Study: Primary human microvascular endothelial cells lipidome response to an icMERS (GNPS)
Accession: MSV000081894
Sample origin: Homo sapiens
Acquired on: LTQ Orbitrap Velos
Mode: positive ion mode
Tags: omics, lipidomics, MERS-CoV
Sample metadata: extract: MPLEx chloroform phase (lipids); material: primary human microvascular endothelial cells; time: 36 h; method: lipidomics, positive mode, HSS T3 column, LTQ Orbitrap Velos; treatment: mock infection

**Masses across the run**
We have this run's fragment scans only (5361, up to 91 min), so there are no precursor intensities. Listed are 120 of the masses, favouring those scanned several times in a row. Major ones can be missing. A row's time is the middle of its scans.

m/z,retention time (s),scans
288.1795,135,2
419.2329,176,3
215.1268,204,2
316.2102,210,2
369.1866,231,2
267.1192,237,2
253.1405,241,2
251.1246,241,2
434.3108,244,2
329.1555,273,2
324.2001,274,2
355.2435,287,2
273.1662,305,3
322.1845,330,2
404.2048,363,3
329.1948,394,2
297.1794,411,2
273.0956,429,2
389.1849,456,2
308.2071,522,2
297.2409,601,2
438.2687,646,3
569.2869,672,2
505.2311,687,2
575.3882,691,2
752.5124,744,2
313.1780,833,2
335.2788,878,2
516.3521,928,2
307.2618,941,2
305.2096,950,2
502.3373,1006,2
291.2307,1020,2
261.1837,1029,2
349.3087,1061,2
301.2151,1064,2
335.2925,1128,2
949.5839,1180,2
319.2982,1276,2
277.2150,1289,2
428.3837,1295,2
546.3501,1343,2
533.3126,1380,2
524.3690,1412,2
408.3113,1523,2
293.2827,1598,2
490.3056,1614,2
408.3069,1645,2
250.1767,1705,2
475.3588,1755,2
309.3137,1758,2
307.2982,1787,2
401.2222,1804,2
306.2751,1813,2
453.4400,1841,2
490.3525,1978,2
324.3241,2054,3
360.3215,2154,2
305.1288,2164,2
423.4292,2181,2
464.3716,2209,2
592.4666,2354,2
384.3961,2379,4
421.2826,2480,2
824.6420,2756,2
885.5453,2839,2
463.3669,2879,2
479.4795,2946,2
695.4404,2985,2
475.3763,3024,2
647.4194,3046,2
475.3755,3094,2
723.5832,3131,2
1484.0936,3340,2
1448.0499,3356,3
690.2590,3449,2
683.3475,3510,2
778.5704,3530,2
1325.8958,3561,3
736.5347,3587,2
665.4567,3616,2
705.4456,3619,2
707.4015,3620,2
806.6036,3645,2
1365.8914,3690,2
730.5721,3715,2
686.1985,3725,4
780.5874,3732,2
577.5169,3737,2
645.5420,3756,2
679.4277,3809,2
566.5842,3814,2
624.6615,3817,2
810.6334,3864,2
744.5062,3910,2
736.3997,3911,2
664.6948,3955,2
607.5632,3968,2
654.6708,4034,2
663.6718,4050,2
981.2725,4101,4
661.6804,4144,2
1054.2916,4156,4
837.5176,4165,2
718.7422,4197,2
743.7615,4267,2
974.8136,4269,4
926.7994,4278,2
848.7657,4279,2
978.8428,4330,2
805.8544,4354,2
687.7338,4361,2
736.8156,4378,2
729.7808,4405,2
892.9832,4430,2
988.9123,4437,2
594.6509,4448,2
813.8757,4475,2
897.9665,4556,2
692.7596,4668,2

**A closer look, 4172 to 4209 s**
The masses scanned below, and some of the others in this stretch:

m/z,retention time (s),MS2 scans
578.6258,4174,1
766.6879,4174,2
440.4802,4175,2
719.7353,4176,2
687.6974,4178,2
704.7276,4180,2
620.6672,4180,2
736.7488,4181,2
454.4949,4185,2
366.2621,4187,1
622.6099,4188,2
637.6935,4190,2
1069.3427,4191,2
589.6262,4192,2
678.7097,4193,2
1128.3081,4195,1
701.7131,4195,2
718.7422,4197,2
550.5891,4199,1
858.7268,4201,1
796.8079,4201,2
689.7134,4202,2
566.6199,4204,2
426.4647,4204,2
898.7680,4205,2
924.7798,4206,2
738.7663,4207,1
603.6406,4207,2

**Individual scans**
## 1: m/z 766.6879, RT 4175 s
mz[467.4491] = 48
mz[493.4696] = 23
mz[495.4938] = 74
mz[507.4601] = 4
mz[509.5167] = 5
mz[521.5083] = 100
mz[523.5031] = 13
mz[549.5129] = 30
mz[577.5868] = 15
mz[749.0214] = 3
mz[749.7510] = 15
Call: Tentative composition C47H92NO6+.

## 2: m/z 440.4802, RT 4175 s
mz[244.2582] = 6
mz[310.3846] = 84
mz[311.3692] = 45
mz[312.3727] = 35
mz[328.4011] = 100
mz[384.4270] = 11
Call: Ion formula C29H62NO+; adduct and structure open. This scan alone may not settle the call.

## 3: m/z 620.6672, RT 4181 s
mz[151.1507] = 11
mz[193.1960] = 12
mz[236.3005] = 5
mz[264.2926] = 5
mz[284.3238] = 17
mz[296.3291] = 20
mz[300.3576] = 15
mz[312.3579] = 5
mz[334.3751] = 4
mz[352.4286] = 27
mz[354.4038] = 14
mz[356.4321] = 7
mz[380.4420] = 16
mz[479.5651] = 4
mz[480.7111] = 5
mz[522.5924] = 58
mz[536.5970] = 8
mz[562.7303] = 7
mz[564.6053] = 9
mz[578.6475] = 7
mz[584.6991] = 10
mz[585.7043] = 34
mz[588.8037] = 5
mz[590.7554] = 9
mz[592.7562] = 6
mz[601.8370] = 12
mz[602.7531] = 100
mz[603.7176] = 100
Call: Tentative composition C42H86NO+.

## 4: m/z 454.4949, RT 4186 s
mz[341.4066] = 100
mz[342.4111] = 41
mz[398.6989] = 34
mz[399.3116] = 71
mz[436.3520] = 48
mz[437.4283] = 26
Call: Ion formula C30H64NO+; adduct and structure open. This scan alone may not settle the call.

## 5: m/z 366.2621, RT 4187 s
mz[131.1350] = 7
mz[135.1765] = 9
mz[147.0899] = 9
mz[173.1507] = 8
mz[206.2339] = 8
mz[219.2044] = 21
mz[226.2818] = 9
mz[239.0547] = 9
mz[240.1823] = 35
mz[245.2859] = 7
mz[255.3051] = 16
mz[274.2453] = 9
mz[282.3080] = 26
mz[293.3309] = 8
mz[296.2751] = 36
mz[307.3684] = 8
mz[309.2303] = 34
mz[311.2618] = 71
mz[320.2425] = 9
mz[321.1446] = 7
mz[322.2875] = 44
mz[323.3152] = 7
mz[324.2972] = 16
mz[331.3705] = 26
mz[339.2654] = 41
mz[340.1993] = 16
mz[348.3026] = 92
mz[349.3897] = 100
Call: Tentative composition C21H36NO4+.

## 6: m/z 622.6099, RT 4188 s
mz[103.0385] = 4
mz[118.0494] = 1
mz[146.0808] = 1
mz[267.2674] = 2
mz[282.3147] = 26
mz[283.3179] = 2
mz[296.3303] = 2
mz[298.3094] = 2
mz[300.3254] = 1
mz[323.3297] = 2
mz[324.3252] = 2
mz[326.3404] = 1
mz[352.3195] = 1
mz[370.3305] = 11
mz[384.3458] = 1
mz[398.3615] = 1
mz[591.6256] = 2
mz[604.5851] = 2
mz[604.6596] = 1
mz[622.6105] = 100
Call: Tentative composition C40H80NO3+. This scan alone may not settle the call. Confidence 0.72.
Peak assignments: 103.0385 C4H7O3+ | 118.0494 C4H8NO3+ | 267.2674 C18H35O+ | 282.3147 C19H40N+ | 296.3303 C20H42N+ | 298.3094 C19H40NO+ | 323.3297 C22H43O+ | 324.3252 C21H42NO+ | 352.3195 C22H42NO2+ | 370.3305 C22H44NO3+ | 398.3615 C24H48NO3+ | 622.6105 precursor

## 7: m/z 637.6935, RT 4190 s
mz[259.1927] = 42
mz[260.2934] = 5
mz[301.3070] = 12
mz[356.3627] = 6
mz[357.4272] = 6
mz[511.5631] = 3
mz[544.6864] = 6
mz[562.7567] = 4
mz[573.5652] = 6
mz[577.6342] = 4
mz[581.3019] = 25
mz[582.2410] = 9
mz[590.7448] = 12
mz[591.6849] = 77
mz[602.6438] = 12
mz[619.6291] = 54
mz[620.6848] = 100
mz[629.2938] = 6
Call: Reads as inorganic or metal-containing ion. Confidence 0.65.

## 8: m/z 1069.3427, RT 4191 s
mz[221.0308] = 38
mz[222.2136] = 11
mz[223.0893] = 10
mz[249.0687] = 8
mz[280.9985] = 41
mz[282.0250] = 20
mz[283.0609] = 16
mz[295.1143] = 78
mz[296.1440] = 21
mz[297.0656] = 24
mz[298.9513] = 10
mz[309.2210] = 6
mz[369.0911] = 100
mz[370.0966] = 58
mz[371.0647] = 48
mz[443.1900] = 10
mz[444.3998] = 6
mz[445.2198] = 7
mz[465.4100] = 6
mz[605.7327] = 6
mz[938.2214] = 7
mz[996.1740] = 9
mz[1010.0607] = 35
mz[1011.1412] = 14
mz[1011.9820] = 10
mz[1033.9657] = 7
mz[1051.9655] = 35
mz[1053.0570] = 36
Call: Reads as siloxane background ion. This scan alone may not settle the call. Confidence 0.93.

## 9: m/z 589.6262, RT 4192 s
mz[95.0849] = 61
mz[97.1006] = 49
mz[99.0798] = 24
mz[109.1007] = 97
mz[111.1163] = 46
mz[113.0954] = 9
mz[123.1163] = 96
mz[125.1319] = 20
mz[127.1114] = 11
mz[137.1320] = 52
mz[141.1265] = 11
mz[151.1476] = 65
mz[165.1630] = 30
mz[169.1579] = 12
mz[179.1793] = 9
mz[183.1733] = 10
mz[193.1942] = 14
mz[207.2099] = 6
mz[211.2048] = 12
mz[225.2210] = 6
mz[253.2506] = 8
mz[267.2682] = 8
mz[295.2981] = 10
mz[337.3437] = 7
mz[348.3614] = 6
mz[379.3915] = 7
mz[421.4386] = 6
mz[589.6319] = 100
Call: Ranked ion formulas (unconfirmed): C41H81O+, score 0.89. If right, neutral C41H80O, [M+H]+. Assuming C41H81O+: assigned product ions: 421.4386 C29H57O+, 379.3915 C26H51O+, 337.3437 C23H45O+, 295.2981 C20H39O+, 267.2682 C18H35O+, 253.2506 C17H33O+, 225.2210 C15H29O+, 211.2048 C14H27O+, 207.2099 C15H27+, 193.1942 C14H25+, 183.1733 C12H23O+, 179.1793 C13H23+, 169.1579 C11H21O+, 165.1630 C12H21+, 151.1476 C11H19+, 141.1265 C9H17O+, 137.1320 C10H17+, 127.1114 C8H15O+, 125.1319 C9H17+, 123.1163 C9H15+, 113.0954 C7H13O+, 111.1163 C8H15+, 109.1007 C8H13+, 99.0798 C6H11O+, 97.1006 C7H13+, 95.0849 C7H11+. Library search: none.

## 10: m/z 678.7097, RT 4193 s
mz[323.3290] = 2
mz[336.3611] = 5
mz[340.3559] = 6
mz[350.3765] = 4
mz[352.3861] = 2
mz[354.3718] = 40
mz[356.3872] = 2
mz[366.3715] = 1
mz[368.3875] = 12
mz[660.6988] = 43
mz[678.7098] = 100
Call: Ion formula C45H92NO2+; adduct and structure open. Confidence 0.94.
Peak assignments: 336.3611 C23H46N+ | 340.3559 C22H46NO+ | 350.3765 C24H48N+ | 354.3718 C23H48NO+ | 356.3872 C23H50NO+ | 368.3875 C24H50NO+ | 660.6988 C45H90NO+ | 678.7098 precursor

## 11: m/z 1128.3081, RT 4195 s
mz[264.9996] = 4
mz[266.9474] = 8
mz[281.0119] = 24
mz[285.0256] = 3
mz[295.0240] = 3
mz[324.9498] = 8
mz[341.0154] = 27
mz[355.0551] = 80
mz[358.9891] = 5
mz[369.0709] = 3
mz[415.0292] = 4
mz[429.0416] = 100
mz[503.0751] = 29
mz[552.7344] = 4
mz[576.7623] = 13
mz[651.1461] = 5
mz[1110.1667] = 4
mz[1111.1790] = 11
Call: Reads as siloxane background ion. This scan alone may not settle the call. Confidence 0.93.

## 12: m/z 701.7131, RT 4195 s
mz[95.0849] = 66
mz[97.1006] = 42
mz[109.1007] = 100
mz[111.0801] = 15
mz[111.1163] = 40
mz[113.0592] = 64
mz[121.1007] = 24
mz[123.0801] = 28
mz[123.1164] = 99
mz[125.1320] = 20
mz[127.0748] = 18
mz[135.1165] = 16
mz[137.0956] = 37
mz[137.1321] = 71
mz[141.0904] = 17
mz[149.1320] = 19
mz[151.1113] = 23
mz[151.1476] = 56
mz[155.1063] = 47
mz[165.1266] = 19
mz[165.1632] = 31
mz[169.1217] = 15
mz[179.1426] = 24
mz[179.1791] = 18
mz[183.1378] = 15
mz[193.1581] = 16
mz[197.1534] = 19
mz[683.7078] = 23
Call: Tentative composition C48H93O2+. This scan alone may not settle the call. Confidence 0.80.
Ranked candidates for C48H92O2 [M+H]+: 6% triacontyl (9Z,12Z)-octadeca-9,12-dienoate, CCCCCC=CCC=CCCCCCCCC(=O)OCCCCCCCCCCCCCCCCCCCCCCCCCCCCCC | 5% [(9Z,12Z)-octadeca-9,12-dienyl] triacontanoate, CCCCCC=CCC=CCCCCCCCCOC(=O)CCCCCCCCCCCCCCCCCCCCCCCCCCCCC | 3% [(Z)-triacont-21-enyl] (Z)-octadec-9-enoate, CCCCCCCCC=CCCCCCCCCCCCCCCCCCCCCOC(=O)CCCCCCCC=CCCCCCCCC | 86% not listed
Peak assignments: 95.0849 C7H11+ | 97.1006 C7H13+ | 109.1007 C8H13+ | 111.0801 C7H11O+ | 111.1163 C8H15+ | 113.0592 C6H9O2+ | 121.1007 C9H13+ | 123.0801 C8H11O+ | 123.1164 C9H15+ | 125.1320 C9H17+ | 127.0748 C7H11O2+ | 135.1165 C10H15+ | 137.0956 C9H13O+ | 137.1321 C10H17+ | 141.0904 C8H13O2+ | 149.1320 C11H17+ | 151.1113 C10H15O+ | 151.1476 C11H19+ | 155.1063 C9H15O2+ | 165.1266 C11H17O+ | 165.1632 C12H21+ | 169.1217 C10H17O2+ | 179.1426 C12H19O+ | 179.1791 C13H23+ | 183.1378 C11H19O2+ | 193.1581 C13H21O+ | 197.1534 C12H21O2+

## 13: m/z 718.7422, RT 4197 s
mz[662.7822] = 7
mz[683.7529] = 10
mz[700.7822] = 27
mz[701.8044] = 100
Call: Tentative composition C48H96NO2+. This scan alone may not settle the call. Much of the strong signal is not assigned to this ion.

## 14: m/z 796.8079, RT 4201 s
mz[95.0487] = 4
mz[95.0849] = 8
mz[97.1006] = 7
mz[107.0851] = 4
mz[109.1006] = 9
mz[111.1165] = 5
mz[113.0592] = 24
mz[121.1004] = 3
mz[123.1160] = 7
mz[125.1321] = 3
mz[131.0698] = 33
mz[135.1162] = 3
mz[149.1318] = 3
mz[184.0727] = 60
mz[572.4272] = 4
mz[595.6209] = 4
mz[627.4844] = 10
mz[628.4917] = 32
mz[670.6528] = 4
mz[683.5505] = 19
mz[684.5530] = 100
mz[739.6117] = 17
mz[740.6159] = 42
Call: By mass alone: 131.0698 C6H11O3+, 123.1160 C9H15+, 109.1006 C8H13+, 97.1006 C7H13+, 95.0849 C7H11+. No formula scored well. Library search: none.

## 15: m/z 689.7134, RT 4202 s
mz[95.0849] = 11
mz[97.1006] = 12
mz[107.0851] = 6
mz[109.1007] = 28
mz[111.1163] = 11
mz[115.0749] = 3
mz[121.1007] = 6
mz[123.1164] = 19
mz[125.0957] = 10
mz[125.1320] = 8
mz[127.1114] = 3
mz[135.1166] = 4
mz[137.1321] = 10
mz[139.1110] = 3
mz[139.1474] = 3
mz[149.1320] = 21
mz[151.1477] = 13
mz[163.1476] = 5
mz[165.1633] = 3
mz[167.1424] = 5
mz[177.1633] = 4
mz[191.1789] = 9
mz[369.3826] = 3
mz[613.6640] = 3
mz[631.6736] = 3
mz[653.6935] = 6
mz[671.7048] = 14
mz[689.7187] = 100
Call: Tentative composition C47H93O2+. This scan alone may not settle the call. Confidence 0.79.
Peak assignments: 95.0849 C7H11+ | 97.1006 C7H13+ | 107.0851 C8H11+ | 109.1007 C8H13+ | 111.1163 C8H15+ | 115.0749 C6H11O2+ | 121.1007 C9H13+ | 123.1164 C9H15+ | 125.0957 C8H13O+ | 125.1320 C9H17+ | 127.1114 C8H15O+ | 135.1166 C10H15+ | 137.1321 C10H17+ | 139.1110 C9H15O+ | 139.1474 C10H19+ | 149.1320 C11H17+ | 151.1477 C11H19+ | 163.1476 C12H19+ | 165.1633 C12H21+ | 167.1424 C11H19O+ | 177.1633 C13H21+ | 191.1789 C14H23+ | 613.6640 C44H85+ | 631.6736 C44H87O+ | 653.6935 C47H89+ | 671.7048 C47H91O+ | 689.7187 precursor

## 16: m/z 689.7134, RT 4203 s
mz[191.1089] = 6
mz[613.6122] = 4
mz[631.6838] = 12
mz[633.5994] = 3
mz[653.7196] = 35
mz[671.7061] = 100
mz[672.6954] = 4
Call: Tentative composition C47H93O2+. Confidence 0.81.
Peak assignments: 671.7061 C47H91O+

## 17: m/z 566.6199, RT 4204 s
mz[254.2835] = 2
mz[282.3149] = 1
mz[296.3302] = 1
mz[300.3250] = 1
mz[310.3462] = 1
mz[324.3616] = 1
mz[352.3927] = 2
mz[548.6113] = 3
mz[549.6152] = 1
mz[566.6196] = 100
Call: Ion C38H80NO+, likely [M+H]+ of C38H79NO; structure open. Confidence 0.95.
Peak assignments: 254.2835 C17H36N+ | 282.3149 C19H40N+ | 296.3302 C20H42N+ | 300.3250 C19H42NO+ | 310.3462 C21H44N+ | 324.3616 C22H46N+ | 352.3927 C24H50N+ | 548.6113 C38H78N+ | 566.6196 precursor

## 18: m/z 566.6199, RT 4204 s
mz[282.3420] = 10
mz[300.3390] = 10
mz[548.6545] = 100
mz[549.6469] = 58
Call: Ion formula C38H80NO+; adduct and structure open. This scan alone may not settle the call.

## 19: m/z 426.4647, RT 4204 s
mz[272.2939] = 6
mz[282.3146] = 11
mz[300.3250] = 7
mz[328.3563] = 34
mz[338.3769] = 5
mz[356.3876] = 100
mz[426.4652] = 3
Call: Ion formula C28H60NO+; adduct and structure open. Confidence 0.97.
Peak assignments: 272.2939 C17H38NO+ | 282.3146 C19H40N+ | 300.3250 C19H42NO+ | 328.3563 C21H46NO+ | 338.3769 C23H48N+ | 356.3876 C23H50NO+ | 426.4652 precursor

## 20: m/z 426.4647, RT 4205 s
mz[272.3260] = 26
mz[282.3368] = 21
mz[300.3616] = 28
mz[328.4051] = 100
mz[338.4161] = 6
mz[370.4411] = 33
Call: Ion formula C28H60NO+; adduct and structure open. This scan alone may not settle the call.

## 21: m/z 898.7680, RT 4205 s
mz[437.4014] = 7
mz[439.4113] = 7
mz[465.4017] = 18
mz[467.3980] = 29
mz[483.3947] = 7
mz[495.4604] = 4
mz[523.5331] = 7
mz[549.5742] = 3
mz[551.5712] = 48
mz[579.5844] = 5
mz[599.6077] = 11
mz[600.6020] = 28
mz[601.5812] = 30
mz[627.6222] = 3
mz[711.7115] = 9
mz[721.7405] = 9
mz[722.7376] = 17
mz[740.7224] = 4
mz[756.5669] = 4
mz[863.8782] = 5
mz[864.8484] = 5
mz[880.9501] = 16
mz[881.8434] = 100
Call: Tentative composition C57H102NO6+. What was isolated is the M+2 isotope of that ion.

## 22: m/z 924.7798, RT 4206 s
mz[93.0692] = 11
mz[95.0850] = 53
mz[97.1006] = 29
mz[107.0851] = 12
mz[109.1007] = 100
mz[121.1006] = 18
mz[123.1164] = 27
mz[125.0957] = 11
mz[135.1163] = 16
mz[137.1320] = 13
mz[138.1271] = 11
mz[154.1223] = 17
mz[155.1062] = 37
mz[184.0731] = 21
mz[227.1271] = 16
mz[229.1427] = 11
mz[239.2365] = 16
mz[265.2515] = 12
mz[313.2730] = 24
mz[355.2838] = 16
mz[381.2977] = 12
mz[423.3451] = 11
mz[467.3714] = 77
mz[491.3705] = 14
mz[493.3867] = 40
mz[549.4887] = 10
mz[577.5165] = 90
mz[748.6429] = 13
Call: Tentative composition C55H106NO9+. Confidence 0.56.
Peak assignments: 93.0692 C7H9+ | 95.0850 C7H11+ | 97.1006 C7H13+ | 107.0851 C8H11+ | 109.1007 C8H13+ | 121.1006 C9H13+ | 123.1164 C9H15+ | 125.0957 C8H13O+ | 135.1163 C10H15+ | 137.1320 C10H17+ | 154.1223 C9H16NO+ | 155.1062 C9H15O2+ | 227.1271 C12H19O4+ | 229.1427 C12H21O4+ | 239.2365 C16H31O+ | 265.2515 C18H33O+ | 313.2730 C19H37O3+ | 355.2838 C21H39O4+ | 381.2977 C23H41O4+ | 423.3451 C26H47O4+ | 467.3714 C28H51O5+ | 491.3705 C30H51O5+ | 493.3867 C30H53O5+ | 577.5165 C37H69O4+ | 748.6429 C46H86NO6+

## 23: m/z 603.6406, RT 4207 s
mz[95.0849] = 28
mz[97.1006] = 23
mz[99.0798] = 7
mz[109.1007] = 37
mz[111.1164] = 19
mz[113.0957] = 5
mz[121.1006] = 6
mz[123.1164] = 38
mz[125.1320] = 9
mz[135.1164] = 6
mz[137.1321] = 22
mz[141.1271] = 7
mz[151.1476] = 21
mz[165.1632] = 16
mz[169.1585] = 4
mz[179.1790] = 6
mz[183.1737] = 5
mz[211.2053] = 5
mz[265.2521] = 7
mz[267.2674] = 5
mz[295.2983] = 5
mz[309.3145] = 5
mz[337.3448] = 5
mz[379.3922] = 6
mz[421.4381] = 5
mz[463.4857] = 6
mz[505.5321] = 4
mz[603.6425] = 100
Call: Tentative composition C42H83O+. Confidence 0.74.
Peak assignments: 95.0849 C7H11+ | 97.1006 C7H13+ | 99.0798 C6H11O+ | 109.1007 C8H13+ | 111.1164 C8H15+ | 113.0957 C7H13O+ | 121.1006 C9H13+ | 123.1164 C9H15+ | 125.1320 C9H17+ | 135.1164 C10H15+ | 137.1321 C10H17+ | 141.1271 C9H17O+ | 151.1476 C11H19+ | 165.1632 C12H21+ | 169.1585 C11H21O+ | 179.1790 C13H23+ | 183.1737 C12H23O+ | 211.2053 C14H27O+ | 265.2521 C18H33O+ | 267.2674 C18H35O+ | 295.2983 C20H39O+ | 309.3145 C21H41O+ | 337.3448 C23H45O+ | 379.3922 C26H51O+ | 421.4381 C29H57O+ | 463.4857 C32H63O+ | 505.5321 C35H69O+ | 603.6425 precursor

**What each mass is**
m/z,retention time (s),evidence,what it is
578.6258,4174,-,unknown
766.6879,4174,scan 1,tentatively C47H92NO6+
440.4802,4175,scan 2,probably C29H62NO+
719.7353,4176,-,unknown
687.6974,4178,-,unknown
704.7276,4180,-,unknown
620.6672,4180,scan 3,tentatively C42H86NO+
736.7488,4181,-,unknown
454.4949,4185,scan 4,probably C30H64NO+
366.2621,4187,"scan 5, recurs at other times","tentatively C21H36NO4+ (perhaps background, or a peak's tail)"
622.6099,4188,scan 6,tentatively C40H80NO3+
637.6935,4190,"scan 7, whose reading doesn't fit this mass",unknown
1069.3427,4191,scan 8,probably a siloxane background ion
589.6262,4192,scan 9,unknown
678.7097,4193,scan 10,C45H92NO2+
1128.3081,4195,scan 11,probably a siloxane background ion
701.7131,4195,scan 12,tentatively C48H93O2+
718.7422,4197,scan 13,tentatively C48H96NO2+ (the spectrum may be mixed)
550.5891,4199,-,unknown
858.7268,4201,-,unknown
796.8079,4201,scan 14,unknown
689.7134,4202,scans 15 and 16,tentatively C47H93O2+
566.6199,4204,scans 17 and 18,probably C38H79NO [M+H]+
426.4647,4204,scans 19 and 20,C28H60NO+
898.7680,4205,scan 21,perhaps an isotope peak of C57H102NO6+
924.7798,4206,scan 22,tentatively C55H106NO9+
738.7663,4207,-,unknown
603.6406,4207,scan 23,tentatively C42H83O+